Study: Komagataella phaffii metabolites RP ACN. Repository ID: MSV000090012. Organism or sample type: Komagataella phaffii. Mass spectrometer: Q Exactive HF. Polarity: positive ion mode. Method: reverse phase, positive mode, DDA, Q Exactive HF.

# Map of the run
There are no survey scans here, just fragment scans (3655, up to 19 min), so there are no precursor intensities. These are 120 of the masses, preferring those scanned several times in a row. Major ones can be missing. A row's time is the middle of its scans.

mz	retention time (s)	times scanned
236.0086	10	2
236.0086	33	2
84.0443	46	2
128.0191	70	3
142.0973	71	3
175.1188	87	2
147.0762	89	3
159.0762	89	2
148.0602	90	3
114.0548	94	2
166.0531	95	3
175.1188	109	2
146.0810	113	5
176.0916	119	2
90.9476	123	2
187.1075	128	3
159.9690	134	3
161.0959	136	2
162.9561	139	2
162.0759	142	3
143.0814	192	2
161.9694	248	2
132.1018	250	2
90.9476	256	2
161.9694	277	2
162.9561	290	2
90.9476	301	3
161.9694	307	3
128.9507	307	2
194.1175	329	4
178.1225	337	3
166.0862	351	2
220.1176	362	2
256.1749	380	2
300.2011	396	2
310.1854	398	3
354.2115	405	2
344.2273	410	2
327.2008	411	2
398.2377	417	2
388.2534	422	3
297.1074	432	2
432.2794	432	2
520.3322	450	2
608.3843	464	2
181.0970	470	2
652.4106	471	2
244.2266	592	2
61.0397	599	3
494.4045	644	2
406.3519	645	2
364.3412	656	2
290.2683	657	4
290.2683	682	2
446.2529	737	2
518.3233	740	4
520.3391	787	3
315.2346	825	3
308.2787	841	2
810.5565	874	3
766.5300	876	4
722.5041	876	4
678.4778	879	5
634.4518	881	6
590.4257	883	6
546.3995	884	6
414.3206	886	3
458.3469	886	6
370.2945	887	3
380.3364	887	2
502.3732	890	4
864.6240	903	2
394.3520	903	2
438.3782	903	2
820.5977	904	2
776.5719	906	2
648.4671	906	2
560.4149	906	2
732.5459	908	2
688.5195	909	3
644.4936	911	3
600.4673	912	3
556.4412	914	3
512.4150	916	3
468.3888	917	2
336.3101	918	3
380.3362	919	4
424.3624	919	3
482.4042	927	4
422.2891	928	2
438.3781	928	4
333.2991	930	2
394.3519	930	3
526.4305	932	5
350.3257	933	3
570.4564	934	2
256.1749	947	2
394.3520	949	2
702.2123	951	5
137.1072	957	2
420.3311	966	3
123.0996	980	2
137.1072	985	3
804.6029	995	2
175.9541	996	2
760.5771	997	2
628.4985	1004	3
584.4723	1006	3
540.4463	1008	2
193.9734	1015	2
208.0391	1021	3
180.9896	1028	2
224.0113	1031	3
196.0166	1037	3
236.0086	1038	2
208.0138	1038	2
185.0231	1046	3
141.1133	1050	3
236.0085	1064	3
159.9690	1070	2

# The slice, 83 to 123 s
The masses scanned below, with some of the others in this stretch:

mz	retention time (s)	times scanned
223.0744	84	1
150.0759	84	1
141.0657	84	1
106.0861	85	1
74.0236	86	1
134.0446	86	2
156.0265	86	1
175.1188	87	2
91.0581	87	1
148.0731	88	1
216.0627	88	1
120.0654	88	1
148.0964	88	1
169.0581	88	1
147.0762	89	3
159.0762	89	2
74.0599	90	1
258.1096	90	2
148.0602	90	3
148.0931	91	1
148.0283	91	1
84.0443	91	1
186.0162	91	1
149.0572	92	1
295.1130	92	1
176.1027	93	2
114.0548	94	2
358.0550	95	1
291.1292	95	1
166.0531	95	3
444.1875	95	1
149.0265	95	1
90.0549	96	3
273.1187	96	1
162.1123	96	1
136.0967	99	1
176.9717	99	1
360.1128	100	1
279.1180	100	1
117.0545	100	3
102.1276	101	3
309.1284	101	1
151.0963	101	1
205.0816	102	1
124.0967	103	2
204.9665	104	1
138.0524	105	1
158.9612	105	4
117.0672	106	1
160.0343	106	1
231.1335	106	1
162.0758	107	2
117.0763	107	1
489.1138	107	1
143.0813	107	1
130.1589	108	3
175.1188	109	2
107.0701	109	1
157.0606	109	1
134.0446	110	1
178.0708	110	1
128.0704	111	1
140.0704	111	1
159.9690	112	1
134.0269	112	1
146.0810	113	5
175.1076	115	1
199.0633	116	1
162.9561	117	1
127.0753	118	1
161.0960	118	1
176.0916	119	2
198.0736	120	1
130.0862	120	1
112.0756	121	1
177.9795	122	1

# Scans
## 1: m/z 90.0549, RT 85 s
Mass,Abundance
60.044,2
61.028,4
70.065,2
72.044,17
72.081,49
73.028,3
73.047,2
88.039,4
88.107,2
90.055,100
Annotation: Ion C3H8NO2+, likely [M+H]+ of C3H7NO2; structure open.

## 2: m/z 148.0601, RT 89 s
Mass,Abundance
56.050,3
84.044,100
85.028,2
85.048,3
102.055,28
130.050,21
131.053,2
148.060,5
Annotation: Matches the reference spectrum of glutamic acid. Formula C5H9NO4, ion [M+H]+, structure NC(CCC(=O)O)C(=O)O. Class: Organic acids and derivatives / Carboxylic acids and derivatives.
Peaks: 56.050: C3H6N+ (loss of C2H4O4); 84.044: C4H6NO+ (loss of CH2O2 + H2O); 85.028: C4H5O2+ (loss of CH5NO2); 102.055: C4H8NO2+ (loss of CH2O2); 130.050: C5H8NO3+ (loss of H2O); 148.060: precursor

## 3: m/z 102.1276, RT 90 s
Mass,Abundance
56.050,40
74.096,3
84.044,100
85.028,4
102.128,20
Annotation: Composition C6H16N+; not identified further. A better scan would help confirm this. Some main peaks are unassigned, so the spectrum may be mixed.

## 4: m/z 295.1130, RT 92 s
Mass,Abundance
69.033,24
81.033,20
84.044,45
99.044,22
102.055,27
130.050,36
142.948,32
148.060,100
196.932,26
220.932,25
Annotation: Appears at about the same time as scan 2, and together they fit one molecule, C5H9NO4, as [M+H]+ there and [2M+H]+ here. So this ion is probably C10H19N2O8+.
Peaks: 69.033: C4H5O+; 81.033: C5H5O+; 84.044: C4H6NO+; 99.044: C5H7O2+; 102.055: C4H8NO2+; 130.050: C5H8NO3+; 148.060: C5H10NO4+

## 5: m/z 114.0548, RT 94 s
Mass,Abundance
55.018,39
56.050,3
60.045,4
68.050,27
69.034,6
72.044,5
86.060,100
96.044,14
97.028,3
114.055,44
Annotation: Composition C5H8NO2+; not identified further. Confidence 1.00.
Peaks: 55.018: C3H3O+ (loss of C2H5NO); 60.045: C2H6NO+ (loss of C3H2O); 68.050: C4H6N+ (loss of CH2O2); 69.034: C4H5O+ (loss of CH3NO); 72.044: C3H6NO+ (loss of C2H2O); 86.060: C4H8NO+ (loss of CO); 96.044: C5H6NO+ (loss of H2O); 114.055: precursor

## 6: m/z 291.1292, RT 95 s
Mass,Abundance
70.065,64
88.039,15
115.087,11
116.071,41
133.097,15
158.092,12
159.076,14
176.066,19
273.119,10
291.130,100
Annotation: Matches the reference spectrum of Argininosuccinic acid. Formula C10H18N4O6, ion [M+H]+, structure N=C(NCCCC(N)C(=O)O)NC(CC(=O)O)C(=O)O. (Carboxylic acids and derivatives).
Peaks: 70.065: C4H8N+; 88.039: C3H6NO2+; 115.087: C5H11N2O+; 116.071: C5H10NO2+ (*CCCC(N)C(=O)O); 133.097: C5H13N2O2+ (*NCCCC(N)C(=O)O); 159.076: C6H11N2O3+; 176.066: C5H10N3O4+ (*NC(=N)NC(CC(=O)O)C(=O)O); 273.119: C10H17N4O5+ (loss of H2O); 291.130: precursor

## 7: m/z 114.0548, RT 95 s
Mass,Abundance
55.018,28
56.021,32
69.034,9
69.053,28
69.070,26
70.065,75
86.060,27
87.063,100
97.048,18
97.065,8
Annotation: Composition C5H8NO2+; not identified further. Some main peaks are unassigned, so the spectrum may be mixed.

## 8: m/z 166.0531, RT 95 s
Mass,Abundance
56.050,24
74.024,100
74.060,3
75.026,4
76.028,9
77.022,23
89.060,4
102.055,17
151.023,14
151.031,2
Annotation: Likely Methionine sulfoxide, C[S+]([O-])CCC(N)C(=O)O (C5H11NO3S, [M+H]+). Confidence 0.79. Class: Carboxylic acids and derivatives.
Candidates for C5H11NO3S [M+H]+, with the chance of each: 79% Methionine sulfoxide, C[S+]([O-])CCC(N)C(=O)O; 21% something else
Peaks: 56.050: C3H6N+; 74.024: C2H4NO2+ (loss of C3H8OS); 102.055: C4H8NO2+ (*CCC(N)C(=O)O)

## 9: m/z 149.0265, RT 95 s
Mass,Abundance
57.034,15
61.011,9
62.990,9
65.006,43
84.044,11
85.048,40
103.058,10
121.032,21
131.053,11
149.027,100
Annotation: Appears at about the same time as scan 8, and the two masses fit one molecule, C5H11NO3S, as [M+H]+ there and [M+H-NH3]+ here. The ion is then C5H9O3S+.
Peaks: 57.034: C3H5O+ (loss of C2H4O2S); 61.011: C2H5S+ (loss of C3H4O3); 62.990: CH3OS+ (loss of C4H6O2); 65.006: CH5OS+ (loss of C4H4O2); 121.032: C4H9O2S+ (loss of CO); 149.027: precursor

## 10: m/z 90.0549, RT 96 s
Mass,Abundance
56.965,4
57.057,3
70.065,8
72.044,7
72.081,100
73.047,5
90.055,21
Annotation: Composition C3H8NO2+; not identified further.

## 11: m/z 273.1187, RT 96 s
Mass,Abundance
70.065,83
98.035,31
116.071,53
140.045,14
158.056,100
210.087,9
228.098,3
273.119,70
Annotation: Comes out with scan 6, and together they fit one molecule, C10H18N4O6, as [M+H]+ there and [M+H-H2O]+ here. That would make the ion C10H17N4O5+.
Peaks: 70.065: C4H8N+; 98.035: C3H4N3O+; 116.071: C5H10NO2+; 140.045: C5H6N3O2+; 158.056: C5H8N3O3+; 210.087: C9H12N3O3+ (loss of CH5NO2); 273.119: precursor

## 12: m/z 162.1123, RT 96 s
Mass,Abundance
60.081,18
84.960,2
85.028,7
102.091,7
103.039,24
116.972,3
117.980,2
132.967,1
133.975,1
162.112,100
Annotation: Composition C7H16NO3+; not identified further. Confidence 1.00. Class: Organonitrogen compounds.
Peaks: 60.081: C3H10N+; 85.028: C4H5O2+; 102.091: C5H12NO+ (loss of C2H4O2); 103.039: C4H7O3+ (loss of C3H9N); 162.112: precursor

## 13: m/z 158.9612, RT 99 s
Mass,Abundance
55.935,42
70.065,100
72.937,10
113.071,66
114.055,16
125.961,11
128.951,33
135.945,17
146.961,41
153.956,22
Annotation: Probably not a sample metabolite as such: iron adduct ion, FeC3H5NO3+. A better scan would help confirm this. Confidence 0.95.

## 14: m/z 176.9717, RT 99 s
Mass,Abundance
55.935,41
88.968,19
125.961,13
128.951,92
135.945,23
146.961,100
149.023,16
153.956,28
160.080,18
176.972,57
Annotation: Likely inorganic or metal-containing ion. Confidence 0.80.

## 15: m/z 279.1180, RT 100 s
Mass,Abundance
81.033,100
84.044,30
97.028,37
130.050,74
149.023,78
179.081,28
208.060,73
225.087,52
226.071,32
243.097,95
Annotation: Ion C10H19N2O7+, likely [M+H]+ of C10H18N2O7; structure open. Confidence 0.95. Class: Carboxylic acids and derivatives.
Peaks: 81.033: C5H5O+; 84.044: C4H6NO+; 97.028: C5H5O2+; 130.050: C5H8NO3+; 149.023: C8H5O3+; 179.081: C9H11N2O2+; 208.060: C10H10NO4+; 225.087: C10H13N2O4+ (loss of 3 H2O); 226.071: C10H12NO5+ (loss of 2 H2O + NH3); 243.097: C10H15N2O5+ (loss of 2 H2O)

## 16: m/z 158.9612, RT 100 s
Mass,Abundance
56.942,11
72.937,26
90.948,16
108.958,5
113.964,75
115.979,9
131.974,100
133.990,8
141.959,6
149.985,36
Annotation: Likely inorganic or metal-containing ion. Confidence 0.80.

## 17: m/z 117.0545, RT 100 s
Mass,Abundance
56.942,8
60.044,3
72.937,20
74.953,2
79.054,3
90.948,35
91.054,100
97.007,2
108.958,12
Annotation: Best ion formula, uncertain: C5H9O3+. This ion alone may not settle the call. Some main peaks are unassigned, so the spectrum may be mixed.

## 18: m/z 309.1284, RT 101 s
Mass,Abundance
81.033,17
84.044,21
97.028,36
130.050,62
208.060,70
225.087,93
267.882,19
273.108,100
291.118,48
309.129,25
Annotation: Ion C11H21N2O8+, likely [M+H]+ of C11H20N2O8; structure open. Confidence 0.99. Class: Carboxylic acids and derivatives.
Candidates for C11H20N2O8 [M+H]+, with the chance of each: 45% NC(=O)CCC(NCC(=O)C(O)C(O)C(O)CO)C(=O)O; 3% NC(=O)CCC(NC(C=O)C(O)C(O)C(O)CO)C(=O)O (in silico); 52% something else
Peaks: 81.033: C5H5O+; 84.044: C4H6NO+; 97.028: C5H5O2+; 130.050: C5H8NO3+; 208.060: C10H10NO4+; 225.087: C10H13N2O4+; 273.108: C11H17N2O6+ (loss of 2 H2O); 291.118: C11H19N2O7+ (loss of H2O); 309.129: precursor

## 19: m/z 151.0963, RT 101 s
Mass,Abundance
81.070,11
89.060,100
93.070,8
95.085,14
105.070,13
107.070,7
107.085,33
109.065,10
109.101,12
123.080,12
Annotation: [M+H]+ of C6H14O4; best candidate, uncertain: Triethylene glycol, OCCOCCOCCO. Confidence 0.68. Class: Organooxygen compounds.
Candidates for C6H14O4 [M+H]+, with the chance of each: 68% Triethylene glycol, OCCOCCOCCO; 32% something else
Peaks: 89.060: C4H9O2+ (loss of C2H6O2); 107.070: C4H11O3+ (loss of C2H4O)

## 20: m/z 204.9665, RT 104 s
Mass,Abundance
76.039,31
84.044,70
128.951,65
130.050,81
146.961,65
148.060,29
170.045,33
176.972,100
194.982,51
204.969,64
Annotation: Probably not a sample metabolite as such: iron adduct ion, FeC4H7NO5+. Confidence 0.91.

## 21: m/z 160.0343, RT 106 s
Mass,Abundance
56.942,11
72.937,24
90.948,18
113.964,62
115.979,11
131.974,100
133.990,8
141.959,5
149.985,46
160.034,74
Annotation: Likely inorganic or metal-containing ion. Confidence 0.80.

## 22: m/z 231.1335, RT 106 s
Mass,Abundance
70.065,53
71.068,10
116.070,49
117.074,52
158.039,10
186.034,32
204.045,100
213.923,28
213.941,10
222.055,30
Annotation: Composition C10H19N2O4+; not identified further. This ion alone may not settle the call. Some main peaks are unassigned, so the spectrum may be mixed.

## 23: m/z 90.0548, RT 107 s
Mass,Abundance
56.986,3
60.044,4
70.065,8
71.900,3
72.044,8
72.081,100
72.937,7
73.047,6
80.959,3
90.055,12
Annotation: Composition C3H8NO2+; not identified further.

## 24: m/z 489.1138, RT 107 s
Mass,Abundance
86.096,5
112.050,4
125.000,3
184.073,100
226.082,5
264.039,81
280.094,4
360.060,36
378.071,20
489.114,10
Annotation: Level 2: Citicoline | C14H27N4O11P2 | [M]+ | C[N+](C)(C)CCOP(=O)(O)OP(=O)(O)OCC1OC(n2ccc(N)nc2=O)C(O)C1O. Class: Nucleosides, nucleotides, and analogues > Pyrimidine nucleotides.
Peaks: 86.096: C5H12N+; 112.050: C4H6N3O+ (*n1ccc(N)nc1=O); 125.000: C2H6O4P+; 184.073: C5H15NO4P+ phosphocholine head group; 226.082: C9H12N3O4+ (*CC1OC(n2ccc(N)nc2=O)C(O)C1O); 280.094: C10H19NO6P+; 360.060: C10H20NO9P2+; 489.114: precursor

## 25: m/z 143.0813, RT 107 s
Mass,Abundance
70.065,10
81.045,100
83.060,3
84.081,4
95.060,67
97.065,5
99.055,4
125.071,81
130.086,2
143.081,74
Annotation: Ion C6H11N2O2+, likely [M+H]+ of C6H10N2O2; structure open. Confidence 0.98.
Peaks: 70.065: C4H8N+ (loss of C2H3NO2); 81.045: C4H5N2+ (loss of C2H6O2); 84.081: C5H10N+ (loss of CHNO2); 95.060: C5H7N2+ (loss of CH4O2); 125.071: C6H9N2O+ (loss of H2O); 143.081: precursor

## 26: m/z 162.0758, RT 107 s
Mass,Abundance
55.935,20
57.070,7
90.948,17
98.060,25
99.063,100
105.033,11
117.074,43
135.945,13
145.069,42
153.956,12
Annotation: Ion C6H12NO4+, likely [M+H]+ of C6H11NO4; structure open. Some main peaks are unassigned, so the spectrum may be mixed.

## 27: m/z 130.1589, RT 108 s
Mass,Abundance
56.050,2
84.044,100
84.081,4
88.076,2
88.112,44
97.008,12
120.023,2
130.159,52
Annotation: Composition C8H20N+; not identified further.

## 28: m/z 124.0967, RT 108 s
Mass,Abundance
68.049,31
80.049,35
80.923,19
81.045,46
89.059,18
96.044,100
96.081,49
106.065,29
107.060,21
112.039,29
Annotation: Precursor loses H2O + NH3 to 89.059. No confident formula. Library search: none.

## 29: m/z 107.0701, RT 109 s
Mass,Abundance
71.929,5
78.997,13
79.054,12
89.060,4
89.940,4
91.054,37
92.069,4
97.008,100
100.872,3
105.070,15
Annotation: Ion C4H11O3+, likely [M+H]+ of C4H10O3; structure open. Some main peaks are unassigned, so the spectrum may be mixed.

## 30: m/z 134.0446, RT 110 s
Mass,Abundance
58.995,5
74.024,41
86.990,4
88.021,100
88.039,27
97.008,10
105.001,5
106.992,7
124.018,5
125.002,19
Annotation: Likely Aspartic acid, NC(CC(=O)O)C(=O)O (C4H7NO4, [M+H]+). Some main peaks are unassigned, so the spectrum may be mixed.

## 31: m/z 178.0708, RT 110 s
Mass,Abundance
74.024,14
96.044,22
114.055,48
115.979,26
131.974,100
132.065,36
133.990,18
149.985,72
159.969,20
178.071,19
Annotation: Ion C6H12NO5+, likely [M+H]+ of C6H11NO5; structure open. Some main peaks are unassigned, so the spectrum may be mixed.

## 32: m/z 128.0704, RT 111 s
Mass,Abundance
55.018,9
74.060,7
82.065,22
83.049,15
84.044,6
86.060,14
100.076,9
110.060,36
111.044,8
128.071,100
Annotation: Composition C6H10NO2+; not identified further. Confidence 1.00.
Peaks: 55.018: C3H3O+ (loss of C3H7NO); 74.060: C3H8NO+ (loss of C3H2O); 82.065: C5H8N+ (loss of CH2O2); 83.049: C5H7O+ (loss of CH3NO); 84.044: C4H6NO+ (loss of C2H4O); 86.060: C4H8NO+ (loss of C2H2O); 100.076: C5H10NO+ (loss of CO); 110.060: C6H8NO+ (loss of H2O); 111.044: C6H7O2+ (loss of NH3); 128.071: precursor

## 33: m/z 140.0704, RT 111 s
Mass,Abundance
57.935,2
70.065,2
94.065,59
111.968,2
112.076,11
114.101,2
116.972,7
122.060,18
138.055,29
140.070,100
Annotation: Composition C7H10NO2+; not identified further. Confidence 1.00.
Peaks: 94.065: C6H8N+ (loss of CH2O2); 112.076: C6H10NO+ (loss of CO); 122.060: C7H8NO+ (loss of H2O); 140.070: precursor

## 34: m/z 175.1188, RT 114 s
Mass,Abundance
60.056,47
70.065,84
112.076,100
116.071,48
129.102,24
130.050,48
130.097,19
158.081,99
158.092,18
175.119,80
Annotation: Composition C6H15N4O2+; not identified further.

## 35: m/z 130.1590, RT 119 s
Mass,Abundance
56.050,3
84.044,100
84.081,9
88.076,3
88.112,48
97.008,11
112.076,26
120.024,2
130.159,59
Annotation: Composition C8H20N+; not identified further.

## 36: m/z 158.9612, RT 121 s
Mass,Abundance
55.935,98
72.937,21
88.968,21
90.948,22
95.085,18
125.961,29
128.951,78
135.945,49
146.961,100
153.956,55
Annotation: Likely inorganic or metal-containing ion. Confidence 0.80.

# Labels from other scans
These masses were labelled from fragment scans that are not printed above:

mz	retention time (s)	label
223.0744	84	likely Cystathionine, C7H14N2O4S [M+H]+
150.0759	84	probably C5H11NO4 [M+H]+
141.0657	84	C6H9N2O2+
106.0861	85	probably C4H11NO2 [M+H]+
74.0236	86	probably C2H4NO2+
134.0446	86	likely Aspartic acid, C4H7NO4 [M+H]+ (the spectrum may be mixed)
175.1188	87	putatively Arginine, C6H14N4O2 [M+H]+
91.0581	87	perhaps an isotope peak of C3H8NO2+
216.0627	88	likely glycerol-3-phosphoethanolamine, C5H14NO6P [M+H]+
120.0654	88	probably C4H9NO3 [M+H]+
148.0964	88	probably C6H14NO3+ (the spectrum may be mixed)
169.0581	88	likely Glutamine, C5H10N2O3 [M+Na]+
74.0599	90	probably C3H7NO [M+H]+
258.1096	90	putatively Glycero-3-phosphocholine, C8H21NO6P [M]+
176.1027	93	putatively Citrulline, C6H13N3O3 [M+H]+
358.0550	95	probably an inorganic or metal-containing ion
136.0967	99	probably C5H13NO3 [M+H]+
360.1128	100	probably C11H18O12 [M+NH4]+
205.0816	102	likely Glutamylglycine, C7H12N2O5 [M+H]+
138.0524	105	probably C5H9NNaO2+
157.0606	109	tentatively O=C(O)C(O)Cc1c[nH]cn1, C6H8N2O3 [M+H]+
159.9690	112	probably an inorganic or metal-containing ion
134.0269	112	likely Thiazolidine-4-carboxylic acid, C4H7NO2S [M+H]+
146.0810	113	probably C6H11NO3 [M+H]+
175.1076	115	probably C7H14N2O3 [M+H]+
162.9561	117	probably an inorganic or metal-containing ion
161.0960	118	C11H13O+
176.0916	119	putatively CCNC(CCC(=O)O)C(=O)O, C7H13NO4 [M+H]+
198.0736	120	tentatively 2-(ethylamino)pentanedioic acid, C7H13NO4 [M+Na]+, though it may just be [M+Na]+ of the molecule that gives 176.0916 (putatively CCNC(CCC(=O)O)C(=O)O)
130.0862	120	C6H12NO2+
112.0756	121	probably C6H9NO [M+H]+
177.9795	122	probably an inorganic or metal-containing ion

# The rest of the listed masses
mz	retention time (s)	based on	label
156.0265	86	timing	probably [M+Na]+ of the molecule that gives 134.0446 (likely Aspartic acid)
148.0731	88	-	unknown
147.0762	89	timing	probably [M+H]+ of the molecule that gives 169.0581 (likely Glutamine)
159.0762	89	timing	probably [M+H-NH3]+ of the molecule that gives 176.1027 (putatively Citrulline)
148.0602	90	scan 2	putatively glutamic acid, C5H9NO4 [M+H]+
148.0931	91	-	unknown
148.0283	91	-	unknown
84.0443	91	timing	probably [M+H-2H2O]+ of the molecule that gives 120.0654 (C4H9NO3)
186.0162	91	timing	probably [M+K]+ of the molecule that gives 148.0602 (putatively glutamic acid)
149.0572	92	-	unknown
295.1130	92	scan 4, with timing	probably [2M+H]+ of the molecule that gives 148.0602 (putatively glutamic acid)
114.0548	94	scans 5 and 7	C5H8NO2+
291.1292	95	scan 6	putatively Argininosuccinic acid, C10H18N4O6 [M+H]+
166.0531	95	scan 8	likely Methionine sulfoxide, C5H11NO3S [M+H]+
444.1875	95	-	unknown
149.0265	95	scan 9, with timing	probably [M+H-NH3]+ of the molecule that gives 166.0531 (likely Methionine sulfoxide)
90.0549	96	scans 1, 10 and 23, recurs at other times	probably C3H7NO2 [M+H]+ (perhaps background, or a peak's tail)
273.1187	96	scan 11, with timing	probably [M+H-H2O]+ of the molecule that gives 291.1292 (putatively Argininosuccinic acid)
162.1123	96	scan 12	C7H16NO3+
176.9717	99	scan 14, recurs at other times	probably an inorganic or metal-containing ion (perhaps background, or a peak's tail)
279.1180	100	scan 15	probably C10H18N2O7 [M+H]+
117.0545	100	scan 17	tentatively C5H9O3+ (the spectrum may be mixed)
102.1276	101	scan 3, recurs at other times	probably C6H16N+ (the spectrum may be mixed) (perhaps background, or a peak's tail)
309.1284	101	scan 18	probably C11H20N2O8 [M+H]+
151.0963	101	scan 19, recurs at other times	tentatively Triethylene glycol, C6H14O4 [M+H]+, usually a lab contaminant (perhaps background, or a peak's tail)
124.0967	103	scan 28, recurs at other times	unknown (perhaps background, or a peak's tail)
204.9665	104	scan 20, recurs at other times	probably an iron adduct ion (perhaps background, or a peak's tail)
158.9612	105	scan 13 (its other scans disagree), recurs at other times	probably an iron adduct ion (perhaps background, or a peak's tail)
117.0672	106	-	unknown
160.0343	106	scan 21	probably an inorganic or metal-containing ion
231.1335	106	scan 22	probably C10H19N2O4+ (the spectrum may be mixed)
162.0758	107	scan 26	probably C6H11NO4 [M+H]+ (the spectrum may be mixed)
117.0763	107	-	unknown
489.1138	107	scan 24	putatively Citicoline, C14H27N4O11P2 [M]+
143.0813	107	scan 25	probably C6H10N2O2 [M+H]+
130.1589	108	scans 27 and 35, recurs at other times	probably C8H20N+ (perhaps background, or a peak's tail)
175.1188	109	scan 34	probably C6H15N4O2+
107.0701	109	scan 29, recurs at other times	probably C4H10O3 [M+H]+ (the spectrum may be mixed) (perhaps background, or a peak's tail)
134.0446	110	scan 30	likely Aspartic acid, C4H7NO4 [M+H]+ (the spectrum may be mixed)
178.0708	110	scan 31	probably C6H11NO5 [M+H]+ (the spectrum may be mixed)
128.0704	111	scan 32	C6H10NO2+
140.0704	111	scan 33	C7H10NO2+
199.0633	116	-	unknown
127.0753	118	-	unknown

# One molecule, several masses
- At 86 s, 2 masses probably come from one molecule, likely Aspartic acid (C4H7NO4): 134.0446 [M+H]+ and 156.0265 [M+Na]+.
- At 88 s, 2 masses probably come from one molecule, C4H9NO3: 120.0654 [M+H]+ and 84.0443 [M+H-2H2O]+.
- At 88 s, 2 masses probably come from one molecule, likely Glutamine (C5H10N2O3): 169.0581 [M+Na]+ and 147.0762 [M+H]+.
- At 90 s, 3 masses probably come from one molecule, putatively glutamic acid (C5H9NO4): 148.0602 [M+H]+, 186.0162 [M+K]+ and 295.1130 [2M+H]+.
- At 93 s, 2 masses probably come from one molecule, putatively Citrulline (C6H13N3O3): 176.1027 [M+H]+ and 159.0762 [M+H-NH3]+.
- At 95 s, 2 masses probably come from one molecule, putatively Argininosuccinic acid (C10H18N4O6): 291.1292 [M+H]+ and 273.1187 [M+H-H2O]+.
- At 95 s, 2 masses probably come from one molecule, likely Methionine sulfoxide (C5H11NO3S): 166.0531 [M+H]+ and 149.0265 [M+H-NH3]+.